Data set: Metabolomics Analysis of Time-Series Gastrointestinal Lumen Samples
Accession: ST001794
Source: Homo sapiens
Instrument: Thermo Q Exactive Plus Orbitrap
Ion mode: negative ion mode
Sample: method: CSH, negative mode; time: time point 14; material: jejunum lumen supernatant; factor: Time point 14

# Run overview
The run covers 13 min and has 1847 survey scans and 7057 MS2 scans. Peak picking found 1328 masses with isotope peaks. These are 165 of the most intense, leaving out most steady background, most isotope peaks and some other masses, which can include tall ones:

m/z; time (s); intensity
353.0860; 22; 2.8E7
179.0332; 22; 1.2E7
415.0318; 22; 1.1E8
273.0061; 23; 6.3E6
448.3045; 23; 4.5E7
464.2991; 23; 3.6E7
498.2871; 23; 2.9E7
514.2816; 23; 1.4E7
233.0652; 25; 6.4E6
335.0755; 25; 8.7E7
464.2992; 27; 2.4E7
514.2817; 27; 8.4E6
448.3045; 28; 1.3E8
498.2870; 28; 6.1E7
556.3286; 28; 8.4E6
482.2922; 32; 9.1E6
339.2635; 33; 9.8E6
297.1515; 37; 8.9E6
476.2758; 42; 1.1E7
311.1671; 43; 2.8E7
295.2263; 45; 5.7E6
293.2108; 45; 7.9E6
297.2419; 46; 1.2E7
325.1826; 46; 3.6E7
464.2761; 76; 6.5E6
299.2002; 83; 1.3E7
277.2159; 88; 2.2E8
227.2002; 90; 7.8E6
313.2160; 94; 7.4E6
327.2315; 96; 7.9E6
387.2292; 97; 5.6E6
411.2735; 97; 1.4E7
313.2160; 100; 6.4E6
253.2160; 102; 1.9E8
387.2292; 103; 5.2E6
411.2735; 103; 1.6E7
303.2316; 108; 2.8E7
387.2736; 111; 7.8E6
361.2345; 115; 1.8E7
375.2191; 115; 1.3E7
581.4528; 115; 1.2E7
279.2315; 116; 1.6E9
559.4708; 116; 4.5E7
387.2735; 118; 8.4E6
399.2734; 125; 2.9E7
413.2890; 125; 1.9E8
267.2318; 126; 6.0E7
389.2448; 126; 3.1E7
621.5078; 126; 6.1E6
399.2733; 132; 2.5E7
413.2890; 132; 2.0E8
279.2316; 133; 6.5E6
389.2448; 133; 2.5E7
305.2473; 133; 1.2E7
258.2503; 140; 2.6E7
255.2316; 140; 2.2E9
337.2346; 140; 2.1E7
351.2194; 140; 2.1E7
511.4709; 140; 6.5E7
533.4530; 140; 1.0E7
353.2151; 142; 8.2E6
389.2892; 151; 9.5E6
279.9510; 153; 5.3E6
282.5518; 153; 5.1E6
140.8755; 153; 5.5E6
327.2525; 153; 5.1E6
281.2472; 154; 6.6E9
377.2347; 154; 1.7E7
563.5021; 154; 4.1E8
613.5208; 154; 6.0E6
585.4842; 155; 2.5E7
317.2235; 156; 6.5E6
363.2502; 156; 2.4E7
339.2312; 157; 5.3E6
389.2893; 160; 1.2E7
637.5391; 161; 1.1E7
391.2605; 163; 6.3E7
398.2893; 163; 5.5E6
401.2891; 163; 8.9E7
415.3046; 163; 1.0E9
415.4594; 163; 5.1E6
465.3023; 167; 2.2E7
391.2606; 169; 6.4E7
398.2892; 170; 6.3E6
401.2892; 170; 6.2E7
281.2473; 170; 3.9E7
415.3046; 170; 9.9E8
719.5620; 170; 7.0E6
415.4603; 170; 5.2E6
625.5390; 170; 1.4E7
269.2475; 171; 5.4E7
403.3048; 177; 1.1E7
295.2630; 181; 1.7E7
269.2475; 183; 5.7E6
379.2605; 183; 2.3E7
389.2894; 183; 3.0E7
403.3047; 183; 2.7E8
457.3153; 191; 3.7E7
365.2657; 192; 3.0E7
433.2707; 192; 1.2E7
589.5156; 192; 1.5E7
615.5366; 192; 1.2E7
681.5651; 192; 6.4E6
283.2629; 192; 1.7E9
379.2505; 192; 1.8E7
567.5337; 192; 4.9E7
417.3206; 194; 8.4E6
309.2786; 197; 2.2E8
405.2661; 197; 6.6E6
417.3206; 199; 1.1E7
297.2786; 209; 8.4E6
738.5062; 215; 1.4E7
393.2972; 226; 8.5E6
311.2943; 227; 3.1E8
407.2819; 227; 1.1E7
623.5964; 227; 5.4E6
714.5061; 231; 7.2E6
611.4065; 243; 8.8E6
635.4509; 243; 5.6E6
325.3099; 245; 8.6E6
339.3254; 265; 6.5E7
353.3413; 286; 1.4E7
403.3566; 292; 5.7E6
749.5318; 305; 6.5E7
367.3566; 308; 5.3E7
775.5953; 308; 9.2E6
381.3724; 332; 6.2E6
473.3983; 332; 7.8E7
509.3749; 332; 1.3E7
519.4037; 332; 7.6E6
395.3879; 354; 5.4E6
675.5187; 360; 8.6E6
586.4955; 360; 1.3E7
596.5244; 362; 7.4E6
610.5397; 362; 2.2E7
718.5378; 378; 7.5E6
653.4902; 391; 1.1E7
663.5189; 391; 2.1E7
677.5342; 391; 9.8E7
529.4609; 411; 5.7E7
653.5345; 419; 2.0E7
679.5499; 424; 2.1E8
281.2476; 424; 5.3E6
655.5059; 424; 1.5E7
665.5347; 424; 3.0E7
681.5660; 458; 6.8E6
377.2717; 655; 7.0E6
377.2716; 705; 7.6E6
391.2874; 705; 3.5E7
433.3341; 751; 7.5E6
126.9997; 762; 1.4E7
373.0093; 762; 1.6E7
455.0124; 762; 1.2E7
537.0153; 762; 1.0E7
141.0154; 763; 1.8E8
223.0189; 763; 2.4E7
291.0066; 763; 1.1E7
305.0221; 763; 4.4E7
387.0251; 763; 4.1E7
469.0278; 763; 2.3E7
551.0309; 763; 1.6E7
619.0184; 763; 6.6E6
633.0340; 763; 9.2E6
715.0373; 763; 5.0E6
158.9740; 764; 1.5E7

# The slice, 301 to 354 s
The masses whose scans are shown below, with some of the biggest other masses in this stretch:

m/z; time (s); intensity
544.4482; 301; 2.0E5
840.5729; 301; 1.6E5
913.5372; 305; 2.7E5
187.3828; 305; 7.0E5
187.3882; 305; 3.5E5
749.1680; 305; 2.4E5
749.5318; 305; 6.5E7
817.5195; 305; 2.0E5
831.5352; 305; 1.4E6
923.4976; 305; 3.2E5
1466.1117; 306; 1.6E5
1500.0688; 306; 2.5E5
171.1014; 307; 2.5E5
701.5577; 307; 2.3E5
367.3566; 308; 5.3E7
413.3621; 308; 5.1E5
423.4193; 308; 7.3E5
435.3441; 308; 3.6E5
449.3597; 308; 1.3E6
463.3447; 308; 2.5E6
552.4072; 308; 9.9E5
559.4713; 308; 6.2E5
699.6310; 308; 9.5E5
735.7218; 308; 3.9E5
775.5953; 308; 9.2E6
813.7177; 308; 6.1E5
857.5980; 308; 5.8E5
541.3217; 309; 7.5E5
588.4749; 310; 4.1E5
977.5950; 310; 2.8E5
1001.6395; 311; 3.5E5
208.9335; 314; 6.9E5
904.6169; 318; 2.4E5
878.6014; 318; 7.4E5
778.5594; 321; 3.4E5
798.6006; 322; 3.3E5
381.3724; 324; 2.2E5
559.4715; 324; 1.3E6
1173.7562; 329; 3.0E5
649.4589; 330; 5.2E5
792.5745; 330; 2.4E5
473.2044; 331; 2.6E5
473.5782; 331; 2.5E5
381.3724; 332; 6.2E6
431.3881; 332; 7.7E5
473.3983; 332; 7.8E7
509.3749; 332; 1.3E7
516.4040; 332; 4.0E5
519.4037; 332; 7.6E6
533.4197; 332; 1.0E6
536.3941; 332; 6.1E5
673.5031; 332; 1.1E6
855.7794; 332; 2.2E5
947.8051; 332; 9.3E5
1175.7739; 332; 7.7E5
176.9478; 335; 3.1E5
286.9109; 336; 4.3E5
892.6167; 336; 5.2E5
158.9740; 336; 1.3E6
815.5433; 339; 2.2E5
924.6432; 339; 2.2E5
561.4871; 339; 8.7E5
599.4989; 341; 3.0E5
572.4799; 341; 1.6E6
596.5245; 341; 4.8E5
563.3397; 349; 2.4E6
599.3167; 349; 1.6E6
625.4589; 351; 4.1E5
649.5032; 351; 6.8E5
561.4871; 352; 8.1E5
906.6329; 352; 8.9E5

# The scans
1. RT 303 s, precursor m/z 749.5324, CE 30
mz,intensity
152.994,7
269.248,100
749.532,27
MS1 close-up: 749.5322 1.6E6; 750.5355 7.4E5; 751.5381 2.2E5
The fragments point to phosphatidylglycerol (or its isomer BMP): PG 17:0_17:0, C40H79O10P, [M-H]-.
Peak formulas, by exact mass: 749.532 precursor | 269.248 C17H33O2- | 152.994 C3H6O5P-

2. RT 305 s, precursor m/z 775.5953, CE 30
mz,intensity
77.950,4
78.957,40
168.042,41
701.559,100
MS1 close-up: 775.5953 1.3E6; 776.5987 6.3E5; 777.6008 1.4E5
Ion C42H84N2O8P-, likely [M+CH3COO]- of C40H81N2O6P; structure open. Likely class: Sphingolipids.
Peak formulas, by exact mass: 701.559 C39H78N2O6P- (loss of C3H6O2) | 168.042 C4H11NO4P- | 78.957 O3P-

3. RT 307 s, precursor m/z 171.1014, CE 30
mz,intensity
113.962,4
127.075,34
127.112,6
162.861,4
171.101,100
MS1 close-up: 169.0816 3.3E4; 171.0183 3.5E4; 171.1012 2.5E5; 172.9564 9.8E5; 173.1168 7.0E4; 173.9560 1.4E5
Composition C9H15O3-; not identified further.
Peak formulas, by exact mass: 171.101 precursor | 127.112 C8H15O- (loss of CO2) | 127.075 C7H11O2- (loss of C2H4O)

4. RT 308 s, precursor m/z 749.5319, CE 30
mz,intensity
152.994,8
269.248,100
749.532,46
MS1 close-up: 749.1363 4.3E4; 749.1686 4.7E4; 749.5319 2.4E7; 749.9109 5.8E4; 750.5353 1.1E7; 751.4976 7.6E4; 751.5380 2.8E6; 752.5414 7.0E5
Lipid: PG 17:0_17:0 (C40H79O10P, [M-H]-).
Peak formulas, by exact mass: 749.532 precursor | 269.248 C17H33O2- | 152.994 C3H6O5P-

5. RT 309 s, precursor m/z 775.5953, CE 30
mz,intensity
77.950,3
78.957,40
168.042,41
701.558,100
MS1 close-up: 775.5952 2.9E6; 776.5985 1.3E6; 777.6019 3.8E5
Ion C42H84N2O8P-, likely [M+CH3COO]- of C40H81N2O6P; structure open. Likely class: Sphingolipids.
Peak formulas, by exact mass: 701.558 C39H78N2O6P- (loss of C3H6O2) | 168.042 C4H11NO4P-

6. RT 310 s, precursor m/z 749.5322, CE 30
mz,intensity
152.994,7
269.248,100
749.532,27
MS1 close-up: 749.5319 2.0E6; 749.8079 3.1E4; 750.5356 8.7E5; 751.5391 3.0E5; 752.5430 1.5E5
Fragments are those of a phosphatidylglycerol (or its isomer BMP). Mass fits PG 17:0_17:0, C40H79O10P, as [M-H]-.
Peak formulas, by exact mass: 749.532 precursor | 269.248 C17H33O2- | 152.994 C3H6O5P-

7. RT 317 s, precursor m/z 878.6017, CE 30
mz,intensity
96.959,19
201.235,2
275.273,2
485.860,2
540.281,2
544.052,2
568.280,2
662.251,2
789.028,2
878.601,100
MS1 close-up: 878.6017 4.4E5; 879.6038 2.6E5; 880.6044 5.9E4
Ion C46H88NO12S-, likely [M-H]- of C46H89NO12S; structure open.
Peak formulas, by exact mass: 878.601 precursor | 540.281 C24H46NO10S- | 275.273 C20H35- | 96.959 HO4S-

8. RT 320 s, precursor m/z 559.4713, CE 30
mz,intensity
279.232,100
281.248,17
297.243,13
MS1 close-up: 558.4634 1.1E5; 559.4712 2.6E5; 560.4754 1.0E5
Composition C36H63O4-; not identified further.
Peak formulas, by exact mass: 281.248 C18H33O2- | 279.232 C18H31O2-

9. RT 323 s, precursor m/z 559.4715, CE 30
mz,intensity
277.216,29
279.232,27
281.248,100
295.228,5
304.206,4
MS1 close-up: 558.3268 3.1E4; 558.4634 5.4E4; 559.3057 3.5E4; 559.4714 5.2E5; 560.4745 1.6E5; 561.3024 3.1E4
Composition C36H63O4-; not identified further.
Peak formulas, by exact mass: 281.248 C18H33O2- | 279.232 C18H31O2- | 277.216 C18H29O2-

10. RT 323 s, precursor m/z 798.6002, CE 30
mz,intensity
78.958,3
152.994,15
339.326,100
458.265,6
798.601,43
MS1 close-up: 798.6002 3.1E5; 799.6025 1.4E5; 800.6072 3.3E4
Ion C45H85NO8P-, likely [M-H]- of C45H86NO8P; structure open. Likely class: Glycerophospholipids.
Peak formulas, by exact mass: 798.601 precursor | 458.265 C23H41NO6P- | 339.326 C22H43O2- | 152.994 C3H6O5P-
Structure candidates for C45H86NO8P [M-H]-, most likely first: 0.44 CCCCCC=CCC=CCCCCCCCC(=O)NCCOP(=O)(O)OCC(O)COC(=O)CCCCCCCCCCCCCCCCCCCCC | 0.06 CCCC=CCC=CCCCCCCCC(=O)NCCOP(=O)(O)OCC(O)COC(=O)CCCCCCCCCCCCCCCCCCCCCCC | 0.04 CCCCCC=CCC=CCCCCCCCCCCCC(=O)NCCOP(=O)(O)OCC(O)COC(=O)CCCCCCCCCCCCCCCCC | 0.03 CCCCC=CCC=CCCCCCCCC(=O)NCCOP(=O)(O)OCC(O)COC(=O)CCCCCCCCCCCCCCCCCCCCCC | 0.43 none of these

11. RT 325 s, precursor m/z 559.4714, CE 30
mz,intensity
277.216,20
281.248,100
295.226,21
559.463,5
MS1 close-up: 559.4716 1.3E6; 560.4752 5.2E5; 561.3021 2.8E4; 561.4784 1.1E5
Composition C36H63O4-; not identified further. Likely class: Fatty Acyls.
Peak formulas, by exact mass: 559.463 precursor | 295.226 C18H31O3- | 281.248 C18H33O2- | 277.216 C18H29O2-

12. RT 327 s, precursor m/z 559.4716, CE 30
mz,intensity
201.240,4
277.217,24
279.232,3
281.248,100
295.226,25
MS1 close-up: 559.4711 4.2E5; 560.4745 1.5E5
Composition C36H63O4-; not identified further. Likely class: Fatty Acyls.
Peak formulas, by exact mass: 295.226 C18H31O3- | 281.248 C18H33O2- | 277.217 C18H29O2-

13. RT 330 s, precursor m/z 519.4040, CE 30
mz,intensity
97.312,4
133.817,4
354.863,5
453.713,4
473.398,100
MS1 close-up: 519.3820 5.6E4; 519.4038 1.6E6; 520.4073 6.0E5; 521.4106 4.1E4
Composition C32H55O5-; not identified further.
Peak formulas, by exact mass: 473.398 C31H53O3- (loss of CH2O2)

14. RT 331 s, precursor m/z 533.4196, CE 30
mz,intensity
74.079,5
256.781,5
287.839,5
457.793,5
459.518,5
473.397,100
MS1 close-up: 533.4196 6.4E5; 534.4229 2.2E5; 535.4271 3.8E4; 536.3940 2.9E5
Appears at about the same time as scan 13, and together they fit one molecule, C31H54O3, as [M+HCOO]- there and [M+CH3COO]- here. That would make the ion C33H57O5-.
Peak formulas, by exact mass: 473.397 C31H53O3- (loss of C2H4O2)

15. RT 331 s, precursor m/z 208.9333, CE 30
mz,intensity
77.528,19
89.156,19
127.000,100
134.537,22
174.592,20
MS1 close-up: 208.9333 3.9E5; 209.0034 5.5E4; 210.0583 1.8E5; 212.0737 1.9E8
Reads as inorganic or metal-containing ion. This scan alone may not settle the call.

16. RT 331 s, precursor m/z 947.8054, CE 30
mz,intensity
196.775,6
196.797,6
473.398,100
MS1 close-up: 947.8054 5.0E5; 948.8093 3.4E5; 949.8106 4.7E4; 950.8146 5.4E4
Elutes with scan 13, and the two masses fit one molecule, C31H54O3, as [M+HCOO]- there and [2M-H]- here. That would make the ion C62H107O6-.
Peak formulas, by exact mass: 473.398 C31H53O3-

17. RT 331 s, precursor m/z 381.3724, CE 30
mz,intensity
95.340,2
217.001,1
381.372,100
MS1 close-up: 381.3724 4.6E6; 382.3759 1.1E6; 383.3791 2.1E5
Best ion formula, uncertain: C25H49O2-. This scan alone may not settle the call.

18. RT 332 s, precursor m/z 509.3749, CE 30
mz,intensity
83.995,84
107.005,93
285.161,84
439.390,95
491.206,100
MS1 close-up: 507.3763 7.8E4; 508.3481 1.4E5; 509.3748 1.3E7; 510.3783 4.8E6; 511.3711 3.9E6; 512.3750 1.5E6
Elutes with scan 13, and the two masses fit one molecule, C31H54O3, as [M+HCOO]- there and [M+Cl]- here. The ion is then C31H54ClO3-.

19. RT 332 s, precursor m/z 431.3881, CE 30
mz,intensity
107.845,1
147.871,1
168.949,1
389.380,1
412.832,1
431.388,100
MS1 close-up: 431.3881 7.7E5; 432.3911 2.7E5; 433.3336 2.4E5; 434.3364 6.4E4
Best ion formula, uncertain: C29H51O2-.

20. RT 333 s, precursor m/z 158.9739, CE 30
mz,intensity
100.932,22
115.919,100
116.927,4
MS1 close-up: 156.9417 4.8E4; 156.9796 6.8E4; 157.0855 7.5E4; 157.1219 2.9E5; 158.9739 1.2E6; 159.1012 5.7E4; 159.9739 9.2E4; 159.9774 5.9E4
Reads as inorganic or metal-containing ion.

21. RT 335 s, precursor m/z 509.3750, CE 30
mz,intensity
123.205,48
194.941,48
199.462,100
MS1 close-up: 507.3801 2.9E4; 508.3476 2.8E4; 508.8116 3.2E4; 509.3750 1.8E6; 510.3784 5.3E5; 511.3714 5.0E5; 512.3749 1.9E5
Elutes with scan 13, and the two masses fit one molecule, C31H54O3, as [M+HCOO]- there and [M+Cl]- here. That would make the ion C31H54ClO3-.

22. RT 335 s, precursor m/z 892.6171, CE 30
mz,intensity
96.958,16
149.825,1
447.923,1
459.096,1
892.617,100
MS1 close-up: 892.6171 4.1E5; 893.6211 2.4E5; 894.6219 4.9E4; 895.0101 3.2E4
Tentatively the lipid SHexCer 41:1;O3 (C47H91NO12S, [M-H]-).
Peak formulas, by exact mass: 892.617 precursor | 96.958 HO4S-

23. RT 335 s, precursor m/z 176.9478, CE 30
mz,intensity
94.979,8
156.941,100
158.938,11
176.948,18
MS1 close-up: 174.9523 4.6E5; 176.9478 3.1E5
Precursor loses H2O to 158.938, HF to 156.941. Formula: undetermined. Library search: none.

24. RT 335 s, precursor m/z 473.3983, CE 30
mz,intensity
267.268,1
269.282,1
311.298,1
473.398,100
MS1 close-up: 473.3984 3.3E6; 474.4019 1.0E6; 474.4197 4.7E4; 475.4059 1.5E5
Comes out with scan 13, and the two masses fit one molecule, C31H54O3, as [M+HCOO]- there and [M-H]- here. So this ion is probably C31H53O3-.
Peak formulas, by exact mass: 473.398 precursor | 269.282 C18H37O- | 267.268 C18H35O-
Structure candidates for C31H54O3 [M-H]-, most likely first: 0.13 octadecyl 3-(3-tert-butyl-4-hydroxyphenyl)propanoate, CCCCCCCCCCCCCCCCCCOC(=O)CCc1ccc(O)c(C(C)(C)C)c1 | 0.87 none of these

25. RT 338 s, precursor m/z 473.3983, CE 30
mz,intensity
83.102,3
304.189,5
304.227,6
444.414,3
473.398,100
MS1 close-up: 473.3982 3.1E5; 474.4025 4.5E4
Appears at about the same time as scan 13, and together they fit one molecule, C31H54O3, as [M+HCOO]- there and [M-H]- here. So this ion is probably C31H53O3-.

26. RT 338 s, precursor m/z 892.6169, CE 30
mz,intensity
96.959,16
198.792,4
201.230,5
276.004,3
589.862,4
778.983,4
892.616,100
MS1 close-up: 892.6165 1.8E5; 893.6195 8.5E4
Best ion formula, uncertain: C47H90NO12S-.

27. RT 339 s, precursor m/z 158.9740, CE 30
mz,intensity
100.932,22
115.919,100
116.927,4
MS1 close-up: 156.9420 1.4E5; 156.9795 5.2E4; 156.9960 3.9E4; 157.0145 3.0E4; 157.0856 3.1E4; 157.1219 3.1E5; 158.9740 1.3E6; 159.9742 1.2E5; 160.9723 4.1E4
Reads as inorganic or metal-containing ion.

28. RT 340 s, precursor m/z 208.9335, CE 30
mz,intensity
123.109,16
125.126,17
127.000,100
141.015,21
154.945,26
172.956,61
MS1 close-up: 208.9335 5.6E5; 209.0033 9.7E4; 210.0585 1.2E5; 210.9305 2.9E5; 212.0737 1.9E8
Reads as inorganic or metal-containing ion. This scan alone may not settle the call.

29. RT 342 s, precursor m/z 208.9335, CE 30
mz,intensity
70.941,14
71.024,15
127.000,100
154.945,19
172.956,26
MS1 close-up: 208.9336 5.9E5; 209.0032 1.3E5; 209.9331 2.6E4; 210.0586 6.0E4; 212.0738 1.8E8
Reads as inorganic or metal-containing ion. This scan alone may not settle the call.

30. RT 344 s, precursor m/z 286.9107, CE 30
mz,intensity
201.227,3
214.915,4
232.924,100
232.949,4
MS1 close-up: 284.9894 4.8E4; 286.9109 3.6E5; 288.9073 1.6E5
Candidate ion formulas, none certain: C10H5BrClO3- 0.61. If right, neutral C10H6BrClO3, [M-H]-. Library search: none.

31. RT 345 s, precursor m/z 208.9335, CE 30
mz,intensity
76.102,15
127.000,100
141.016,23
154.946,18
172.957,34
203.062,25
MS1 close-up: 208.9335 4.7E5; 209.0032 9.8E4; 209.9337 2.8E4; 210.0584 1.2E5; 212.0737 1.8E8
Likely magnesium adduct ion: MgC3H2O7Cl-.

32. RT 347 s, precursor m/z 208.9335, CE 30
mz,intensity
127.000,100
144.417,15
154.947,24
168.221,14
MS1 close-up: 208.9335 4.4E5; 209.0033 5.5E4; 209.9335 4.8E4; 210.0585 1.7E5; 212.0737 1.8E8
Reads as inorganic or metal-containing ion. This scan alone may not settle the call.

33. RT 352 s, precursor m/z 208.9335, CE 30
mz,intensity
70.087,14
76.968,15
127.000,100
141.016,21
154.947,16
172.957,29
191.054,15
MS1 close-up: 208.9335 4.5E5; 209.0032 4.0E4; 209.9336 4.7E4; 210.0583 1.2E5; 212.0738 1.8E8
Likely magnesium adduct ion: MgC3H2O7Cl-.

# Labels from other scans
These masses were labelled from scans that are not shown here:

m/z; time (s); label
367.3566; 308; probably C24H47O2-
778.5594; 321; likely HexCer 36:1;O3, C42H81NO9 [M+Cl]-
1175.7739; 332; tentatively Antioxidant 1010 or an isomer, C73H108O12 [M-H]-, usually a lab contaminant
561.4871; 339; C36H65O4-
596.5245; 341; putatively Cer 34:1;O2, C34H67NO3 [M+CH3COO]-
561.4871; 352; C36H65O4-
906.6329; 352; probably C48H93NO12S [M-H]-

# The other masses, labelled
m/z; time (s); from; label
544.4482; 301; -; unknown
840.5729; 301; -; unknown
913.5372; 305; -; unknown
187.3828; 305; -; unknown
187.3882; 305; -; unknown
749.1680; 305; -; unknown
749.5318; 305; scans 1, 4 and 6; PG 17:0_17:0 or its isomer BMP, C40H79O10P [M-H]-
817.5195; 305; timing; probably [M-H+HCOONa]- of the molecule that gives 749.5318 (PG 17:0_17:0 or its isomer BMP)
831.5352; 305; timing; probably [M-H+CH3COONa]- of the molecule that gives 749.5318 (PG 17:0_17:0 or its isomer BMP)
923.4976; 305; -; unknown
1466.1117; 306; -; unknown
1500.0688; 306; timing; probably [2M-H]- of the molecule that gives 749.5318 (PG 17:0_17:0 or its isomer BMP)
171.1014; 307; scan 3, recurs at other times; C9H15O3- (perhaps background, or a peak's tail)
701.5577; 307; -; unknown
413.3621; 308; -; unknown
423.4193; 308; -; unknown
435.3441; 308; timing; probably [M-H+HCOONa]- of the molecule that gives 367.3566 (C24H48O2)
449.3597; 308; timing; probably [M-H+CH3COONa]- of the molecule that gives 367.3566 (C24H48O2)
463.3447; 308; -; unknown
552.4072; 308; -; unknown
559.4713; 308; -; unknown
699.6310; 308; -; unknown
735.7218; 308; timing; probably [2M-H]- of the molecule that gives 367.3566 (C24H48O2)
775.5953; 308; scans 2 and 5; probably C40H81N2O6P [M+CH3COO]-
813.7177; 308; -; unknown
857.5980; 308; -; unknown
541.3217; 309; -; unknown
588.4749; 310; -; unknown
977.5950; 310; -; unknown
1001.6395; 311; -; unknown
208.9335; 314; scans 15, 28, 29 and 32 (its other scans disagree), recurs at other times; probably an inorganic or metal-containing ion (perhaps background, or a peak's tail)
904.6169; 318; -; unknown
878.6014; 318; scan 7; probably C46H89NO12S [M-H]-
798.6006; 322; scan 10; probably C45H86NO8P [M-H]-
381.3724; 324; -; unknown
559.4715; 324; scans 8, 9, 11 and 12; C36H63O4-
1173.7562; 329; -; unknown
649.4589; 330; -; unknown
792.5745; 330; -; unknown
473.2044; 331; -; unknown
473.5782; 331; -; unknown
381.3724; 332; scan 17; tentatively C25H49O2-
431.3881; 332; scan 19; tentatively C29H51O2-
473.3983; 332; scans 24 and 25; probably C31H54O3 [M-H]-
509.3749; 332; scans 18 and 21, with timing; probably [M+Cl]- of the molecule that gives 473.3983 (C31H54O3)
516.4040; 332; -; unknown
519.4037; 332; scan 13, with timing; probably [M+HCOO]- of the molecule that gives 473.3983 (C31H54O3)
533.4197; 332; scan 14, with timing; probably [M+CH3COO]- of the molecule that gives 473.3983 (C31H54O3)
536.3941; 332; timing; probably [M+NO3]- of the molecule that gives 473.3983 (C31H54O3)
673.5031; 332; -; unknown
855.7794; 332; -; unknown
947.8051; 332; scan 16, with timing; probably [2M-H]- of the molecule that gives 473.3983 (C31H54O3)
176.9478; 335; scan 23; unknown
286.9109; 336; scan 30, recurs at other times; unknown (perhaps background, or a peak's tail)
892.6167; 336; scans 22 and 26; tentatively SHexCer 41:1;O3, C47H91NO12S [M-H]-
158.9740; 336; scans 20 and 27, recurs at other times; probably an inorganic or metal-containing ion (perhaps background, or a peak's tail)
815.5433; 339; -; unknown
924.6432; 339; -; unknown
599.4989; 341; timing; probably [M+NO3]- of the molecule that gives 596.5245 (putatively Cer 34:1;O2)
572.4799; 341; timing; probably [M+Cl]- of the molecule that gives 596.5245 (putatively Cer 34:1;O2)
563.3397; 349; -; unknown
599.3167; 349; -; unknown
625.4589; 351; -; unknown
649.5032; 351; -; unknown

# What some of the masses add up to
- At 305 s, 4 masses probably come from one molecule, PG 17:0_17:0 or its isomer BMP (C40H79O10P): 749.5318 [M-H]-, 817.5195 [M-H+HCOONa]-, 831.5352 [M-H+CH3COONa]- and 1500.0688 [2M-H]-.
- At 308 s, 4 masses probably come from one molecule, C24H48O2: 367.3566 [M-H]-, 435.3441 [M-H+HCOONa]-, 449.3597 [M-H+CH3COONa]- and 735.7218 [2M-H]-.
- At 332 s, 6 masses probably come from one molecule, C31H54O3: 473.3983 [M-H]-, 519.4037 [M+HCOO]-, 533.4197 [M+CH3COO]-, 509.3749 [M+Cl]-, 536.3941 [M+NO3]- and 947.8051 [2M-H]-.
- At 341 s, 3 masses probably come from one molecule, putatively Cer 34:1;O2 (C34H67NO3): 596.5245 [M+CH3COO]-, 572.4799 [M+Cl]- and 599.4989 [M+NO3]-.